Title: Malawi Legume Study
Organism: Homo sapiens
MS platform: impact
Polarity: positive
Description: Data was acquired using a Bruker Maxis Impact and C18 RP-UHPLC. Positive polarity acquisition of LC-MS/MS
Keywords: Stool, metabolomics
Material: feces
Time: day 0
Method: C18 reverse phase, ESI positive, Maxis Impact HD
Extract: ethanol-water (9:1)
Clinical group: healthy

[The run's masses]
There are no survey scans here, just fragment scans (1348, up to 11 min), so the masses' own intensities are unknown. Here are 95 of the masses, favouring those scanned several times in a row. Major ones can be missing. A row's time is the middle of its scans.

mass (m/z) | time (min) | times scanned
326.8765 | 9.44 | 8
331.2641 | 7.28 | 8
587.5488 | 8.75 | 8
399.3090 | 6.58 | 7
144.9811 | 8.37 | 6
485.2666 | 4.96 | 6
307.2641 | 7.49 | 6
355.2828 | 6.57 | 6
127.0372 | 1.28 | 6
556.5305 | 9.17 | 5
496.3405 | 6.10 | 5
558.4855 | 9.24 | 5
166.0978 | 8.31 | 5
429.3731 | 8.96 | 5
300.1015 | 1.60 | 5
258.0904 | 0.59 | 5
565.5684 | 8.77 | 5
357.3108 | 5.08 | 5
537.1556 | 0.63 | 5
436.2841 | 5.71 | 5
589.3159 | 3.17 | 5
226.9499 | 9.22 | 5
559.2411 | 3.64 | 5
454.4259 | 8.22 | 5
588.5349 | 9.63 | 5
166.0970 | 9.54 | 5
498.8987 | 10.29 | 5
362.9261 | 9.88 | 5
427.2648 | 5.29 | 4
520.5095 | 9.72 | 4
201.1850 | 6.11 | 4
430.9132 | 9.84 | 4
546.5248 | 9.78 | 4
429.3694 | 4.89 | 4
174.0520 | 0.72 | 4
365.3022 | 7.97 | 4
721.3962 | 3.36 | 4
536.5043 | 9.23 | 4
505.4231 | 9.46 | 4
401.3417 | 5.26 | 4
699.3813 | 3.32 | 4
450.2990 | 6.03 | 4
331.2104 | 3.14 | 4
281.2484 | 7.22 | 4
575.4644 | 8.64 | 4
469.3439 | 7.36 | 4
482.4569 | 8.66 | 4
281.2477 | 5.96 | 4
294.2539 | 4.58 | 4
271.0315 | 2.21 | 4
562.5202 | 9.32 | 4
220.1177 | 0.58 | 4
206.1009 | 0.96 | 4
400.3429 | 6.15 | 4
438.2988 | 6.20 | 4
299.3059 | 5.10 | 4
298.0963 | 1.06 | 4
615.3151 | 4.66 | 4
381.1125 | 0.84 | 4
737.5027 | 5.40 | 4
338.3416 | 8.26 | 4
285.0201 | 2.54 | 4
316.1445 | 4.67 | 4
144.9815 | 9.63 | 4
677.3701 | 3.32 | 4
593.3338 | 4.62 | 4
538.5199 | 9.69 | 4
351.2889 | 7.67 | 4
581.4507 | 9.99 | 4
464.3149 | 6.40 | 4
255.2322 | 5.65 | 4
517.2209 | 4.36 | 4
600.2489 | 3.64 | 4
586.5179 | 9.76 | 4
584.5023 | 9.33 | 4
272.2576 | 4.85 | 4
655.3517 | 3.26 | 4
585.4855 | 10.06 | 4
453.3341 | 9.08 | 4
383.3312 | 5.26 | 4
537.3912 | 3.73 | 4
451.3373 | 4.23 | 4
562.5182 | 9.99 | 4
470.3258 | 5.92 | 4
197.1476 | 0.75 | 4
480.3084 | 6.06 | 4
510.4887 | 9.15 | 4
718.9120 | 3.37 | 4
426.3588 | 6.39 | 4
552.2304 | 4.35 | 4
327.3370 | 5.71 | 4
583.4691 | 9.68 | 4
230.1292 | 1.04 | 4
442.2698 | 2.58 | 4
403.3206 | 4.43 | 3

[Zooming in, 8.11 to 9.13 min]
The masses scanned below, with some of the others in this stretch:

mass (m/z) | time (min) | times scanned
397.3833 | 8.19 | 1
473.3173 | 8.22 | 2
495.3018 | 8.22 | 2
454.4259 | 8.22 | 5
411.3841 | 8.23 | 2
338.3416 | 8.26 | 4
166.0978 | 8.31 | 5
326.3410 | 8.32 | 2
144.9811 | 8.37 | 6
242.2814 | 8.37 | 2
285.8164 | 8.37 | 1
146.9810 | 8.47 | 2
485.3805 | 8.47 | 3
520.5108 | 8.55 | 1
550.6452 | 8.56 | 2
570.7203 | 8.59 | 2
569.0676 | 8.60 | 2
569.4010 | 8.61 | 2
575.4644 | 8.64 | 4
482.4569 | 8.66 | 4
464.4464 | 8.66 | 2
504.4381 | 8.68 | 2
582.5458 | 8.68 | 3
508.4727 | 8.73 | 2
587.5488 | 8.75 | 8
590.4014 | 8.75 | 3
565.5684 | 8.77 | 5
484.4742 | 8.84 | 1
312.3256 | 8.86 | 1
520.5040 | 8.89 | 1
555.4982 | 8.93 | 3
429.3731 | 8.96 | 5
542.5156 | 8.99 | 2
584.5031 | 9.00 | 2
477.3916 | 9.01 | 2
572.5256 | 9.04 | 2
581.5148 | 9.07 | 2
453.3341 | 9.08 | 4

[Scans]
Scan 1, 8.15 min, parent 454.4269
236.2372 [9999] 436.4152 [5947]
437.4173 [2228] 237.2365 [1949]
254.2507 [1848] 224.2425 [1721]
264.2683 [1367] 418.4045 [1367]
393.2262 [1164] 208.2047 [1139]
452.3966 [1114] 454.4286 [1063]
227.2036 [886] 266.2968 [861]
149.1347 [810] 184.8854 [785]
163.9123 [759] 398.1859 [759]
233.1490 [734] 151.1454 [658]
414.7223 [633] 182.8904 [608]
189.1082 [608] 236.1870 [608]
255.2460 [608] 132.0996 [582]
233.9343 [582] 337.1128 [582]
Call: Probably Cer 28:1;O2, C28H55NO3, as [M+H]+. Estimated probability 0.74.
Peak assignments:
  208.2047 = C14H26N+
  236.2372 = C16H30N+
  264.2683 = C18H34N+
  418.4045 = C28H52NO+ (2 H2O lost)
  436.4152 = C28H54NO2+ (H2O lost)
  454.4286 = C28H56NO3+ precursor

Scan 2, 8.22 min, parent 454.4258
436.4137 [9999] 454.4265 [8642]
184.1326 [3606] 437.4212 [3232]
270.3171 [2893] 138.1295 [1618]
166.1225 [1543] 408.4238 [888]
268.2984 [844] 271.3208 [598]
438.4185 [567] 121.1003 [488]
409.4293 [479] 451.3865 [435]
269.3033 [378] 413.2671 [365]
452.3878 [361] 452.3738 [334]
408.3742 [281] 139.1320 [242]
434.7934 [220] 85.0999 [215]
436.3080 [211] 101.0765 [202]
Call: Tentatively 10-(octadecylamino)-10-oxodecanoic acid, CCCCCCCCCCCCCCCCCCNC(=O)CCCCCCCCC(=O)O or a related isomer (C28H55NO3, [M+H]+). Estimated probability 0.66. Class: Fatty Acyls.
Peak assignments:
  121.1003 = C9H13+
  166.1225 = C10H16NO+
  184.1326 = C10H18NO2+
  268.2984 = C18H38N+
  436.4137 = C28H54NO2+ (H2O lost)
  454.4265 = C28H56NO3+ precursor

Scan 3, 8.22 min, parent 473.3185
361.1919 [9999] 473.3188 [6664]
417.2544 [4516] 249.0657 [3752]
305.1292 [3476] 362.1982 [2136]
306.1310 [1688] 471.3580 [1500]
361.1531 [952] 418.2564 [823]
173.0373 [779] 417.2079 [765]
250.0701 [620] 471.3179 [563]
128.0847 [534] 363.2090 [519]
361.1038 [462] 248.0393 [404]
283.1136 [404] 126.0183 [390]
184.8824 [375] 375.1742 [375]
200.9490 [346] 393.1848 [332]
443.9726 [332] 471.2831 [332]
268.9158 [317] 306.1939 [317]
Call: C29H46O3P+; most likely C29H45O3P as [M+H]+. No structure assigned. Estimated probability 0.90. Class: Benzene and substituted derivatives.
Peak assignments:
  249.0657 = C13H14O3P+
  305.1292 = C17H22O3P+
  361.1919 = C21H30O3P+
  363.2090 = C21H32O3P+
  417.2544 = C25H38O3P+ (C4H8 lost)
  473.3188 = C29H46O3P+ precursor
Possible structures for C29H45O3P [M+H]+ (probability):
  CC(C)(C)c1ccc(OP(C)(=O)Oc2ccc(C(C)(C)C)cc2C(C)(C)C)c(C(C)(C)C)c1 (0.25)
  bis(2,4-ditert-butylphenyl) methyl phosphite, COP(Oc1ccc(C(C)(C)C)cc1C(C)(C)C)Oc1ccc(C(C)(C)C)cc1C(C)(C)C (0.14)
  Cc1cc(C(C)(C)C)c(OP(O)Oc2ccc(C(C)(C)C)cc2C(C)(C)C)c(C(C)(C)C)c1 (0.11)
  other (0.50)

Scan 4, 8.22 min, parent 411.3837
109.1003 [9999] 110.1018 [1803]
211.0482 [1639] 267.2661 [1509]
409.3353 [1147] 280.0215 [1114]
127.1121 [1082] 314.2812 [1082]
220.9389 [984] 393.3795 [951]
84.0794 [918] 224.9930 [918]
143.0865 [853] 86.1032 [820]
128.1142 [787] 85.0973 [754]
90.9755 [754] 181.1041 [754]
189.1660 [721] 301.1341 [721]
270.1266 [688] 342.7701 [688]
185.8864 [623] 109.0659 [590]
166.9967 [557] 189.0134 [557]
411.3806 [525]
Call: Tentative composition C26H51O3+. Estimated probability 0.82.
Peak assignments:
  109.1003 = C8H13+
  127.1121 = C8H15O+
  411.3806 = C26H51O3+ precursor

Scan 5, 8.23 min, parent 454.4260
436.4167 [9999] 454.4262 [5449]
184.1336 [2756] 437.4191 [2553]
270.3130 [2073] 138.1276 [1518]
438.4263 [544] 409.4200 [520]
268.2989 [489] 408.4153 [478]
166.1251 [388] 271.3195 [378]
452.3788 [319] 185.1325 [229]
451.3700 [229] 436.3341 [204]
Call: Ion formula C28H56NO3+; adduct and structure open. This scan alone may not settle the call. Estimated probability 0.93.
Peak assignments:
  138.1276 = C9H16N+
  184.1336 = C10H18NO2+
  268.2989 = C18H38N+
  436.4167 = C28H54NO2+ (H2O lost)
  454.4262 = C28H56NO3+ precursor
Possible structures for C28H55NO3 [M+H]+ (probability):
  10-(octadecylamino)-10-oxodecanoic acid, CCCCCCCCCCCCCCCCCCNC(=O)CCCCCCCCC(=O)O (0.12)
  other (0.88)

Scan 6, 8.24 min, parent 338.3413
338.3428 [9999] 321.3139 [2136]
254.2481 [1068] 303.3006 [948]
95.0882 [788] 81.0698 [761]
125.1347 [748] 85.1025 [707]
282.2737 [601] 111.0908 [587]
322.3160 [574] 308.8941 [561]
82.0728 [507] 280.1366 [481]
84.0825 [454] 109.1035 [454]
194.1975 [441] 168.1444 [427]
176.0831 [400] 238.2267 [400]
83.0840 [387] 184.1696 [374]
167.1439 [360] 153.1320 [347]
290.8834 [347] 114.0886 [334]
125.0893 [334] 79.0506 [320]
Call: Ion formula C22H44NO+; adduct and structure open.

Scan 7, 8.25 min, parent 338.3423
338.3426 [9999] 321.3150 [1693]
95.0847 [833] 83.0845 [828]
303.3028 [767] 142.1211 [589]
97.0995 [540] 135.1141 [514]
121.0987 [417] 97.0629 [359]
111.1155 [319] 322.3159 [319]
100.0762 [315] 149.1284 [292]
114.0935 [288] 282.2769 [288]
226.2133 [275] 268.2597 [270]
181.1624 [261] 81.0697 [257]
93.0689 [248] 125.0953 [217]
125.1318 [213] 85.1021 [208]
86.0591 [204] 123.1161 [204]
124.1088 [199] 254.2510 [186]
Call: Probably FA 22:1 amide, C22H43NO, as [M+H]+. Estimated probability 0.74.
Peak assignments:
  81.0697 = C6H9+
  83.0845 = C6H11+
  86.0591 = C4H8NO+
  93.0689 = C7H9+
  95.0847 = C7H11+
  100.0762 = C5H10NO+
  123.1161 = C9H15+
  125.0953 = C8H13O+
  125.1318 = C9H17+
  303.3028 = C22H39+ (H2O + NH3 lost)
  321.3150 = C22H41O+ (NH3 lost)
  338.3426 = C22H44NO+ precursor

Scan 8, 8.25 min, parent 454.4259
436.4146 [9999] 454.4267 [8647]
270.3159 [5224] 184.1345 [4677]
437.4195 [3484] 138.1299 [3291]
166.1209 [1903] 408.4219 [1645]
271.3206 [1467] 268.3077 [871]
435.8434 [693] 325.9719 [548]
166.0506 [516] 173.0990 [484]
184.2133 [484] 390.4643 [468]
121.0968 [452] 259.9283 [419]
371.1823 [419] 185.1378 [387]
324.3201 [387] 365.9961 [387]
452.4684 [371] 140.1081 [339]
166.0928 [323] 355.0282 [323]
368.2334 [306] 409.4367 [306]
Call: Ion formula C28H56NO3+; adduct and structure open. This scan alone may not settle the call. Estimated probability 0.96.
Peak assignments:
  270.3159 = C18H40N+
  436.4146 = C28H54NO2+ (H2O lost)
  454.4267 = C28H56NO3+ precursor

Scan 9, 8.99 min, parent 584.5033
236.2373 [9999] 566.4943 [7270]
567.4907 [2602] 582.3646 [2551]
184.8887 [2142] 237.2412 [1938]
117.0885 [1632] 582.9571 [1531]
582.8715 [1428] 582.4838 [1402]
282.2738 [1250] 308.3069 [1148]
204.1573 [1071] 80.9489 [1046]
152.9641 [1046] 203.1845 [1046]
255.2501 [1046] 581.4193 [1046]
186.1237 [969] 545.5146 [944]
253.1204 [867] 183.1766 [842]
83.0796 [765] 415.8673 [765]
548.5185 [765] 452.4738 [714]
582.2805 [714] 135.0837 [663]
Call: Tentatively the lipid Cer 38:6;O2 (C38H65NO3, [M+H]+). Much of the strong signal is not assigned to this ion.

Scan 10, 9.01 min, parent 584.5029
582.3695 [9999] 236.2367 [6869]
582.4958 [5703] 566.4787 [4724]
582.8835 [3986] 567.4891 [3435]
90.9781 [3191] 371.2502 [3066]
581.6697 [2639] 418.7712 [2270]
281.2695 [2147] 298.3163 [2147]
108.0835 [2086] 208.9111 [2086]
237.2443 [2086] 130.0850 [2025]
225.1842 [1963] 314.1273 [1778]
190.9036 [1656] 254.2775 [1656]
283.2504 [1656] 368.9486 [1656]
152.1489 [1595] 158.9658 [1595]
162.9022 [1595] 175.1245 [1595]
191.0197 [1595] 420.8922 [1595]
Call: Tentative composition C38H66NO3+. This scan alone may not settle the call. Much of the strong signal is not assigned to this ion.

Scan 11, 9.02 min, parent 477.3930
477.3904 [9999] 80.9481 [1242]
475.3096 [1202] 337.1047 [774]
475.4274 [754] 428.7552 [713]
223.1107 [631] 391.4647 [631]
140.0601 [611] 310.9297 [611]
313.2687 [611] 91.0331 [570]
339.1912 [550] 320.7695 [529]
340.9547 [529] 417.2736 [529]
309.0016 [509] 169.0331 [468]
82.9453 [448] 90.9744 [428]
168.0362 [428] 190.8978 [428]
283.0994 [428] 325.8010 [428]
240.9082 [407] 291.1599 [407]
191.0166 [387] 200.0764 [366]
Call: Ion formula C28H54NaO4+; adduct and structure open. This ion alone may not settle the call.

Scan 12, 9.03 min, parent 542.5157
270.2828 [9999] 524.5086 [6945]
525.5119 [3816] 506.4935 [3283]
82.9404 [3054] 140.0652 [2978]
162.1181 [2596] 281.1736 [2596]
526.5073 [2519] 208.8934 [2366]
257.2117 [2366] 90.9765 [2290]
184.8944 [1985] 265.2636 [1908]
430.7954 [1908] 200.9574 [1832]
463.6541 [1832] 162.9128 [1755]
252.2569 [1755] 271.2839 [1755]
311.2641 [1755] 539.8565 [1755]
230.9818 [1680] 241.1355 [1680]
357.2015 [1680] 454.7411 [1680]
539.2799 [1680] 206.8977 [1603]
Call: Tentative composition C33H68NO4+.

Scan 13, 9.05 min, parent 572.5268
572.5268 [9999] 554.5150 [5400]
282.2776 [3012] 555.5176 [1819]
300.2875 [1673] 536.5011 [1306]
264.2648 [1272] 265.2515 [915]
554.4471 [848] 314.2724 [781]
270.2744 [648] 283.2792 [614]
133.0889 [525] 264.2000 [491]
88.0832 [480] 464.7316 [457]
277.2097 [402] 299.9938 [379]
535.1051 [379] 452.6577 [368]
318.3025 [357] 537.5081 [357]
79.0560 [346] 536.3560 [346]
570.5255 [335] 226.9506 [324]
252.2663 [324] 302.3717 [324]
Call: C34H70NO5+; most likely C34H69NO5 as [M+H]+. No structure assigned. This scan alone may not settle the call. Estimated probability 0.75.
Peak assignments:
  265.2515 = C18H33O+
  282.2776 = C18H36NO+
  300.2875 = C18H38NO2+
  536.5011 = C34H66NO3+ (2 H2O lost)
  554.5150 = C34H68NO4+ (H2O lost)
  572.5268 = C34H70NO5+ precursor

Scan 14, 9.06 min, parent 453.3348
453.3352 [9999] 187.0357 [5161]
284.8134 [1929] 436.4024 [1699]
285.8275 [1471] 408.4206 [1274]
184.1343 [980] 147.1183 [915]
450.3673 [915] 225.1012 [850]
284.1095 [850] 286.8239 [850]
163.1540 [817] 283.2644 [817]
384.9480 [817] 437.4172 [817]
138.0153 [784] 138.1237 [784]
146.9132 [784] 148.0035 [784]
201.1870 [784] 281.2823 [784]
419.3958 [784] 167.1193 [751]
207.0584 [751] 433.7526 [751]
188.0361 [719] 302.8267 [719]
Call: Tentative composition C30H45O3+. This scan alone may not settle the call. Much of the strong signal is not assigned to this ion.

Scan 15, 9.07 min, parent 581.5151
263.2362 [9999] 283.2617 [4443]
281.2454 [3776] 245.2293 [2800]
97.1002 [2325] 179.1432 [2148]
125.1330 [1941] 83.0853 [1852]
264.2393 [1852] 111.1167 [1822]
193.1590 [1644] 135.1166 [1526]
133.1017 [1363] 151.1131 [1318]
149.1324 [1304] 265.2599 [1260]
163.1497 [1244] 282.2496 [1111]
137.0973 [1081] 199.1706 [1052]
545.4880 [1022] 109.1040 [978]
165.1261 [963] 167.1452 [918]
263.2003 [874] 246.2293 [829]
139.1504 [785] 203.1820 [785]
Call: Tentatively 12-[(Z,12R)-12-hydroxyoctadec-9-enoyl]oxyoctadecanoic acid, CCCCCCC(O)CC=CCCCCCCCC(=O)OC(CCCCCC)CCCCCCCCCCC(=O)O or a related isomer (C36H68O5, [M+H]+). Estimated probability 0.51. Class: Fatty Acyls.
Peak assignments:
  83.0853 = C6H11+
  97.1002 = C7H13+
  111.1167 = C8H15+
  125.1330 = C9H17+
  133.1017 = C10H13+
  135.1166 = C10H15+
  149.1324 = C11H17+
  179.1432 = C12H19O+
  193.1590 = C13H21O+
  263.2003 = C17H27O2+
  263.2362 = C18H31O+
  281.2454 = C18H33O2+
  283.2617 = C18H35O2+
Possible structures for C36H68O5 [M+H]+ (probability):
  12-[(Z,12R)-12-hydroxyoctadec-9-enoyl]oxyoctadecanoic acid, CCCCCCC(O)CC=CCCCCCCCC(=O)OC(CCCCCC)CCCCCCCCCCC(=O)O (0.24)
  other (0.76)

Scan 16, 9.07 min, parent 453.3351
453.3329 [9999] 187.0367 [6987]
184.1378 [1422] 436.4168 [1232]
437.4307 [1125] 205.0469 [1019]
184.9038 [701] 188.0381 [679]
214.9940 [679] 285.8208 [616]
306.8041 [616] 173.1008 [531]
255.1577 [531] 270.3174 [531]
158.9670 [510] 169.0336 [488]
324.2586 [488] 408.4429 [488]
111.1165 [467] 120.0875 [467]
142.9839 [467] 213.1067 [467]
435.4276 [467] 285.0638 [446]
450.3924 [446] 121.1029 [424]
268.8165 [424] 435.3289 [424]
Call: Tentative composition C30H45O3+. This scan alone may not settle the call. Much of the strong signal is not assigned to this ion.

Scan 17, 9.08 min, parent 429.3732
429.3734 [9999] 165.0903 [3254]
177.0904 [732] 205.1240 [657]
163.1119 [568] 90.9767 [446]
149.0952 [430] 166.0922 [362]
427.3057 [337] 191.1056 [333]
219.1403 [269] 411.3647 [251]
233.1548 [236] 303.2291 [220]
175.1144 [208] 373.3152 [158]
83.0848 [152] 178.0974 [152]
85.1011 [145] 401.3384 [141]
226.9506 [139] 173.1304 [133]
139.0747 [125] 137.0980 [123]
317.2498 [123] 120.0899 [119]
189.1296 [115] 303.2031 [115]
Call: Ion formula C29H49O2+; adduct and structure open. This scan alone may not settle the call. Estimated probability 0.96.
Peak assignments:
  83.0848 = C6H11+
  85.1011 = C6H13+
  149.0952 = C10H13O+
  163.1119 = C11H15O+
  165.0903 = C10H13O2+
  177.0904 = C11H13O2+
  191.1056 = C12H15O2+
  401.3384 = C27H45O2+ (C2H4 lost)
  429.3734 = C29H49O2+ precursor

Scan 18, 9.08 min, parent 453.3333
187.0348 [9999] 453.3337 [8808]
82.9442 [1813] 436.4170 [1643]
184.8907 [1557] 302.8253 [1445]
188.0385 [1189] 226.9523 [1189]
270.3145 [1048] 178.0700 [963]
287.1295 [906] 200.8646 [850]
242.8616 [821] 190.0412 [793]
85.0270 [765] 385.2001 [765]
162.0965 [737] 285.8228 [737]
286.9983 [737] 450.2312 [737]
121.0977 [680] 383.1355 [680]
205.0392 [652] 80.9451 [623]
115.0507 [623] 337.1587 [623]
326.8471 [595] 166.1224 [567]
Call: Tentative composition C28H46NaO3+. This scan alone may not settle the call.

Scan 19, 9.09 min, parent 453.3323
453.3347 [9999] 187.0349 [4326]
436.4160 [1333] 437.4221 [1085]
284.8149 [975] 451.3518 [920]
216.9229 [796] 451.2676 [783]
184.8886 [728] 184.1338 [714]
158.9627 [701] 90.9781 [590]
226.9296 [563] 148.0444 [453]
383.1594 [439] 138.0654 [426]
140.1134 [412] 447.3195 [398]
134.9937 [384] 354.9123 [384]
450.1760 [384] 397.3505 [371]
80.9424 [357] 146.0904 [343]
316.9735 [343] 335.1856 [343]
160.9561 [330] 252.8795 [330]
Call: Small ions: 138.0654 C6H8N3O+.

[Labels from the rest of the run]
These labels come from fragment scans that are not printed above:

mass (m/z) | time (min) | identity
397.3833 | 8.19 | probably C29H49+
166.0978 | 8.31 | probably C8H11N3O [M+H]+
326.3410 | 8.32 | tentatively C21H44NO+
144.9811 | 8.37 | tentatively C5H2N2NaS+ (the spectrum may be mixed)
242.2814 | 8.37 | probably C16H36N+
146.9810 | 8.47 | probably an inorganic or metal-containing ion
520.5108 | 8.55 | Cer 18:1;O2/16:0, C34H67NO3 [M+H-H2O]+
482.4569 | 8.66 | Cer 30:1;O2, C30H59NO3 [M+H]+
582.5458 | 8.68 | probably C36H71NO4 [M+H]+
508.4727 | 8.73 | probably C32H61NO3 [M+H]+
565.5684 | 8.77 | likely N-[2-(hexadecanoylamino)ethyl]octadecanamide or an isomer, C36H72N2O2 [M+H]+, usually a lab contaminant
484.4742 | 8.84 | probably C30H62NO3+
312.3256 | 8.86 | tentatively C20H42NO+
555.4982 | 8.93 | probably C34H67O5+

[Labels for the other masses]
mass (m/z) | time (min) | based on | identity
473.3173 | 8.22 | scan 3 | probably C29H45O3P [M+H]+
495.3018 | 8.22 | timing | probably [M+Na]+ of the molecule that gives 473.3173 (C29H45O3P)
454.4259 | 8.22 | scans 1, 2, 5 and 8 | likely Cer 28:1;O2, C28H55NO3 [M+H]+
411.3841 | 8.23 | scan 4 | tentatively C26H51O3+
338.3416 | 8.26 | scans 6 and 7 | likely FA 22:1 amide, C22H43NO [M+H]+, usually a lab contaminant
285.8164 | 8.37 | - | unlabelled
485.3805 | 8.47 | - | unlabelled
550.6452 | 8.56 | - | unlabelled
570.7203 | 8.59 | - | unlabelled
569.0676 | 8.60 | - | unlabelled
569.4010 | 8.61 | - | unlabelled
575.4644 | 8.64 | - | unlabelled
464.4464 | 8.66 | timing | probably [M+H-H2O]+ of the molecule that gives 482.4569 (Cer 30:1;O2)
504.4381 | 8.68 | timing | probably [M+Na]+ of the molecule that gives 482.4569 (Cer 30:1;O2)
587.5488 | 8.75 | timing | probably [M+Na]+ of the molecule that gives 565.5684 (likely N-[2-(hexadecanoylamino)ethyl]octadecanamide or an isomer), usually a lab contaminant
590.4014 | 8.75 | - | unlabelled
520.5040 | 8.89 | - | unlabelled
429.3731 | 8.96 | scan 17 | probably C29H49O2+
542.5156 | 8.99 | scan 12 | tentatively C33H68NO4+
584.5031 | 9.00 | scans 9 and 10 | tentatively Cer 38:6;O2, C38H65NO3 [M+H]+ (the spectrum may be mixed)
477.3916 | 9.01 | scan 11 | probably C28H54NaO4+
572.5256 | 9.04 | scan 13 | probably C34H69NO5 [M+H]+
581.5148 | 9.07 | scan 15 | tentatively 12-[(Z,12R)-12-hydroxyoctadec-9-enoyl]oxyoctadecanoic acid or an isomer, C36H68O5 [M+H]+
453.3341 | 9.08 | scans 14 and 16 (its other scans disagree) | tentatively C30H45O3+ (the spectrum may be mixed)

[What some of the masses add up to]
- At 8.22 min, 2 masses probably come from one molecule, C29H45O3P: 473.3173 [M+H]+ and 495.3018 [M+Na]+.
- At 8.66 min, 3 masses probably come from one molecule, Cer 30:1;O2 (C30H59NO3): 482.4569 [M+H]+, 504.4381 [M+Na]+ and 464.4464 [M+H-H2O]+.
- At 8.77 min, 2 masses probably come from one molecule, likely N-[2-(hexadecanoylamino)ethyl]octadecanamide or an isomer (C36H72N2O2), usually a lab contaminant: 565.5684 [M+H]+ and 587.5488 [M+Na]+.